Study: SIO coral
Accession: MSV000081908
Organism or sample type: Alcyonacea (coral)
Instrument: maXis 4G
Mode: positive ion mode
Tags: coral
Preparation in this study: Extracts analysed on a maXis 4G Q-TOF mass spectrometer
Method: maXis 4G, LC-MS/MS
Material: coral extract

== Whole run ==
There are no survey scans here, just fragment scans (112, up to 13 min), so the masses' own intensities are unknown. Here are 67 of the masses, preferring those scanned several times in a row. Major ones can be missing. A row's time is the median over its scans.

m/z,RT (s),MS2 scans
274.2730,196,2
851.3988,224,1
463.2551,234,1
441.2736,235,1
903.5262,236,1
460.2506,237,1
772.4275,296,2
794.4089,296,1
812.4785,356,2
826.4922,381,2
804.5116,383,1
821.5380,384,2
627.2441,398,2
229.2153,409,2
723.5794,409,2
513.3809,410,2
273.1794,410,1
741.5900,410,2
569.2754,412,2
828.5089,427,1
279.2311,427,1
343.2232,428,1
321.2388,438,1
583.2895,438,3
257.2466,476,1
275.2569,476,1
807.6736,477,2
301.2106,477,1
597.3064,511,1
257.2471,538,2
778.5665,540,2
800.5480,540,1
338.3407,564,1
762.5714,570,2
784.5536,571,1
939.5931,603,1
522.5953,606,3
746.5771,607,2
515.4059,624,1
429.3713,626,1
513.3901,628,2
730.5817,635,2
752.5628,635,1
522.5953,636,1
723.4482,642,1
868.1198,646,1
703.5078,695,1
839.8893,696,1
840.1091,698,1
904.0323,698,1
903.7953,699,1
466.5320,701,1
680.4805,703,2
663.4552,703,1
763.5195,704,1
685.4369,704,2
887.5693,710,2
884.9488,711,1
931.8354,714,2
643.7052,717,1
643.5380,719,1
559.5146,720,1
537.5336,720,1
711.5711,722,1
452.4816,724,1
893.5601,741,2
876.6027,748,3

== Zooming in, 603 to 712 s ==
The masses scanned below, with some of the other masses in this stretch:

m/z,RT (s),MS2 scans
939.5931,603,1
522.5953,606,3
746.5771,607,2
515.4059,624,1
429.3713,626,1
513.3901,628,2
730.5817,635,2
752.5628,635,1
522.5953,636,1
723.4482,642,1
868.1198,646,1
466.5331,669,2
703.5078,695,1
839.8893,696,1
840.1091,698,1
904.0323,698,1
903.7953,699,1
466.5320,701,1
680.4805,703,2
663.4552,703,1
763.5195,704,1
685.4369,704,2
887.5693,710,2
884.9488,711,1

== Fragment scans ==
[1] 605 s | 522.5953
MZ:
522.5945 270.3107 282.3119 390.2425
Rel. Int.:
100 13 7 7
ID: Composition C36H76N+; not identified further.

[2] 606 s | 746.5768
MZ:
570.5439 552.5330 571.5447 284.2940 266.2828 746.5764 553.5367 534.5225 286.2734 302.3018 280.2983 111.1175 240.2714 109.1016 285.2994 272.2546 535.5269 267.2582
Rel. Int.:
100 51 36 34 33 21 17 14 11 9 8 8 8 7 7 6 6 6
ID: Precursor loses C6H8O6 to 570.5439. Low-mass fragments fit 109.1016 C8H13+. No confident formula. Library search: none.

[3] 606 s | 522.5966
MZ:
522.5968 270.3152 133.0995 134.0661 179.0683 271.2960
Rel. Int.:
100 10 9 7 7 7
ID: Composition C36H76N+; not identified further.

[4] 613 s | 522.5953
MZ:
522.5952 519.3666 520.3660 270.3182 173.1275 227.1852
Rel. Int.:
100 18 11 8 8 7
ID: Ion formula probably C36H76N+.

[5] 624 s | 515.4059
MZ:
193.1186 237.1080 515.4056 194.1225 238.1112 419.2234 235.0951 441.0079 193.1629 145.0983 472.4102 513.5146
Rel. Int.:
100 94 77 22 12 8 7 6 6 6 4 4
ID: Ranked ion formulas (unconfirmed): C31H56NaO4+, score 0.11. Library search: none.

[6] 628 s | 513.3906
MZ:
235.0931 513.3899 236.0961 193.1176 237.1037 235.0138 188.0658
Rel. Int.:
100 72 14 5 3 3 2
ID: Ion formula probably C31H54NaO4+. Likely class: Prenol lipids.
Peak formulas, by exact mass:
  m/z 235.0931 C11H16NaO4+
  m/z 513.3899 C31H54NaO4+ precursor

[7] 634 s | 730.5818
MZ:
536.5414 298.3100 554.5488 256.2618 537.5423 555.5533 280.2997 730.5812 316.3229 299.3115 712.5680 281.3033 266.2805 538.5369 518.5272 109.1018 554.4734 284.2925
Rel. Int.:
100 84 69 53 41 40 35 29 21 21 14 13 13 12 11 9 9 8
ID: Likely formula C41H79NO9 ([M+H]+, ion C41H80NO9+).
Peak formulas, by exact mass:
  m/z 109.1018 C8H13+
  m/z 256.2618 C16H34NO+
  m/z 280.2997 C19H38N+
  m/z 284.2925 C18H38NO+
  m/z 298.3100 C19H40NO+
  m/z 518.5272 C35H68NO+
  m/z 554.4734 C33H64NO5+
  m/z 554.5488 C35H72NO3+
  m/z 712.5680 C41H78NO8+
  m/z 730.5812 C41H80NO9+ precursor
Possible structures for C41H79NO9 [M+H]+ (probability):
  CCCCCCCCCCCCCCCCC(O)C(COC1OC(C(=O)O)C(O)C(O)C1O)NC(=O)CCCCCCCCCCCCCCC (in silico), p=0.13
  none of these, p=0.87

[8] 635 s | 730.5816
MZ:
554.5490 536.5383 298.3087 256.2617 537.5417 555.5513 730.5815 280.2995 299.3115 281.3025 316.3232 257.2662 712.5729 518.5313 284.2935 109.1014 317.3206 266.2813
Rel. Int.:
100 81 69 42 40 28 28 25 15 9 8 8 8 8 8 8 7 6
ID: Likely formula C41H79NO9 ([M+H]+, ion C41H80NO9+).
Peak formulas, by exact mass:
  m/z 109.1014 C8H13+
  m/z 256.2617 C16H34NO+
  m/z 280.2995 C19H38N+
  m/z 284.2935 C18H38NO+
  m/z 298.3087 C19H40NO+
  m/z 317.3206 C23H41+
  m/z 536.5383 C35H70NO2+
  m/z 554.5490 C35H72NO3+
  m/z 712.5729 C41H78NO8+
  m/z 730.5815 C41H80NO9+ precursor
Possible structures for C41H79NO9 [M+H]+ (probability):
  CCCCCCCCCCCCCCCCC(O)C(COC1OC(C(=O)O)C(O)C(O)C1O)NC(=O)CCCCCCCCCCCCCCC (in silico), p=0.13
  none of these, p=0.87

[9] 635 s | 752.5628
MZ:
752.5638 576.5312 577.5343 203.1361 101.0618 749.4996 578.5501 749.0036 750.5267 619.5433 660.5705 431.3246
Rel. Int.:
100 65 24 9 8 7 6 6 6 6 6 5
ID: Appears at about the same time as scan 7, and together they fit one molecule, C41H79NO9, as [M+H]+ there and [M+Na]+ here. That would make the ion C41H79NNaO9+.
Peak formulas, by exact mass:
  m/z 576.5312 C35H71NNaO3+
  m/z 578.5501 C37H72NO3+
  m/z 752.5638 C41H79NNaO9+ precursor

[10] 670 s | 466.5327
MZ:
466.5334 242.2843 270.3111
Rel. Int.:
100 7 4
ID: Composition C32H68N+; not identified further. Likely class: Organonitrogen compounds. This scan alone may not settle the call.
Peak formulas, by exact mass:
  m/z 242.2843 C16H36N+
  m/z 466.5334 C32H68N+ precursor

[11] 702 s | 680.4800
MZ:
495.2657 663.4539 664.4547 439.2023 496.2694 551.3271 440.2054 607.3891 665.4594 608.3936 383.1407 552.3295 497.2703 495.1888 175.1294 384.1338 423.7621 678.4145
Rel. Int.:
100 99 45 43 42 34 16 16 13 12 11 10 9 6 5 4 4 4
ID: [M+NH4]+ of C42H63O4P, probably Tris(2,4-di-tert-butylphenyl)phosphate, CC(C)(C)c1ccc(OP(=O)(Oc2ccc(C(C)(C)C)cc2C(C)(C)C)Oc2ccc(C(C)(C)C)cc2C(C)(C)C)c(C(C)(C)C)c1. Likely class: Organic phosphoric acids and derivatives.
Peak formulas, by exact mass:
  m/z 383.1407 C22H24O4P+
  m/z 384.1338 C21H23NO4P+
  m/z 439.2023 C26H32O4P+
  m/z 495.2657 C30H40O4P+
  m/z 551.3271 C34H48O4P+
  m/z 607.3891 C38H56O4P+
  m/z 663.4539 C42H64O4P+
Possible structures for C42H63O4P [M+NH4]+ (probability):
  Tris(2,4-di-tert-butylphenyl)phosphate, CC(C)(C)c1ccc(OP(=O)(Oc2ccc(C(C)(C)C)cc2C(C)(C)C)Oc2ccc(C(C)(C)C)cc2C(C)(C)C)c(C(C)(C)C)c1, p=0.78
  none of these, p=0.22

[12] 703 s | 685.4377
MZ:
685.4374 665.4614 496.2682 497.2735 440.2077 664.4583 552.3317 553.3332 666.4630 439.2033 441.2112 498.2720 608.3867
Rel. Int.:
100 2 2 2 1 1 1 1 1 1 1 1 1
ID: Appears at about the same time as scan 11, and the two masses fit one molecule, C42H63O4P, as [M+NH4]+ there and [M+Na]+ here. The ion is then C42H63NaO4P+.

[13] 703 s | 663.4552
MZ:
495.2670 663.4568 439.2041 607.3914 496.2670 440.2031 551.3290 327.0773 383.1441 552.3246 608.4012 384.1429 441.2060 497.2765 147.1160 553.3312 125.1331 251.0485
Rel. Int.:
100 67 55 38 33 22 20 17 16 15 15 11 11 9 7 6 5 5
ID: Elutes with scan 11, and the two masses fit one molecule, C42H63O4P, as [M+NH4]+ there and [M+H]+ here. [M+H]+ of Tris(2,4-di-tert-butylphenyl)phosphate (C42H63O4P); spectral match. CC(C)(C)c1ccc(OP(=O)(Oc2ccc(C(C)(C)C)cc2C(C)(C)C)Oc2ccc(C(C)(C)C)cc2C(C)(C)C)c(C(C)(C)C)c1.
Peak formulas, by exact mass:
  m/z 327.0773 C18H16O4P+
  m/z 439.2041 C26H32O4P+
  m/z 551.3290 C34H48O4P+
  m/z 607.3914 C38H56O4P+
  m/z 663.4568 C42H64O4P+ precursor

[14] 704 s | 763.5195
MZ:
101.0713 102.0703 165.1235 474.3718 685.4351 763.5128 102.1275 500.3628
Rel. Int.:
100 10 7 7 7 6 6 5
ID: Low-mass fragments fit 102.1275 C6H16N+, 101.0713 C4H9N2O+. No confident formula. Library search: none.

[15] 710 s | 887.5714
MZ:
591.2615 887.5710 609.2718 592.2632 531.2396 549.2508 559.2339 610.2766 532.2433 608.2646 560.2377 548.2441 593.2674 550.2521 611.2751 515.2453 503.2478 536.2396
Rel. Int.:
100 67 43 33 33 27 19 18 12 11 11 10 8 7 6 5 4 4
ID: Ion formula probably C55H75N4O6+. This scan alone may not settle the call.
Peak formulas, by exact mass:
  m/z 515.2453 C33H31N4O2+
  m/z 531.2396 C33H31N4O3+
  m/z 536.2396 C34H34NO5+
  m/z 548.2441 C35H34NO5+
  m/z 549.2508 C33H33N4O4+
  m/z 559.2339 C34H31N4O4+
  m/z 560.2377 C34H32N4O4+•
  m/z 591.2615 C35H35N4O5+
  m/z 609.2718 C35H37N4O6+
  m/z 887.5710 C55H75N4O6+ precursor
Possible structures for C55H74N4O6 [M+H]+ (probability):
  Bacteriochlorophyll B, CC=C1c2cc3[nH]c4c(c3C)C(=O)C(C(=O)OC)c4c3nc(cc4[nH]c(cc(n2)C1C)c(C(C)=O)c4C)C(C)C3CCC(=O)OCC=C(C)CCCC(C)CCCC(C)CCCC(C)C, p=0.20
  none of these, p=0.80

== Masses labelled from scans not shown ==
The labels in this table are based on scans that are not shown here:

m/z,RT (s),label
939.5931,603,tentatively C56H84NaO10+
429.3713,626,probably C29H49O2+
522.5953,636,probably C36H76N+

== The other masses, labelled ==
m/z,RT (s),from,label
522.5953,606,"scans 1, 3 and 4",probably C36H76N+
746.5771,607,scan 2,unassigned
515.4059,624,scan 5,unassigned
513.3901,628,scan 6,tentatively C31H54NaO4+
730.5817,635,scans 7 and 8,probably C41H79NO9 [M+H]+
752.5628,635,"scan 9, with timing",probably [M+Na]+ of the molecule that gives 730.5817 (C41H79NO9)
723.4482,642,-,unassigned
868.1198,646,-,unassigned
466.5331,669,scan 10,probably C32H68N+
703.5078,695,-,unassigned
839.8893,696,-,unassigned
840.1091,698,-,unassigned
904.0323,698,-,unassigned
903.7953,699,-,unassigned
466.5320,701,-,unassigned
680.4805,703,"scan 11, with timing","probably [M+NH4]+ of the molecule that gives 663.4552 (putatively Tris(2,4-di-tert-butylphenyl)phosphate), usually a lab contaminant"
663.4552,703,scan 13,"putatively Tris(2,4-di-tert-butylphenyl)phosphate, C42H63O4P [M+H]+, usually a lab contaminant"
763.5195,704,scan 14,unassigned
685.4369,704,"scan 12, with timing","probably [M+Na]+ of the molecule that gives 663.4552 (putatively Tris(2,4-di-tert-butylphenyl)phosphate), usually a lab contaminant"
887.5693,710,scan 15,tentatively C55H75N4O6+
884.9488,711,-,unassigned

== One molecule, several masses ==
- At 635 s, 2 masses probably come from one molecule, C41H79NO9: 730.5817 [M+H]+ and 752.5628 [M+Na]+.
- At 703 s, 3 masses probably come from one molecule, putatively Tris(2,4-di-tert-butylphenyl)phosphate (C42H63O4P), usually a lab contaminant: 663.4552 [M+H]+, 685.4369 [M+Na]+ and 680.4805 [M+NH4]+.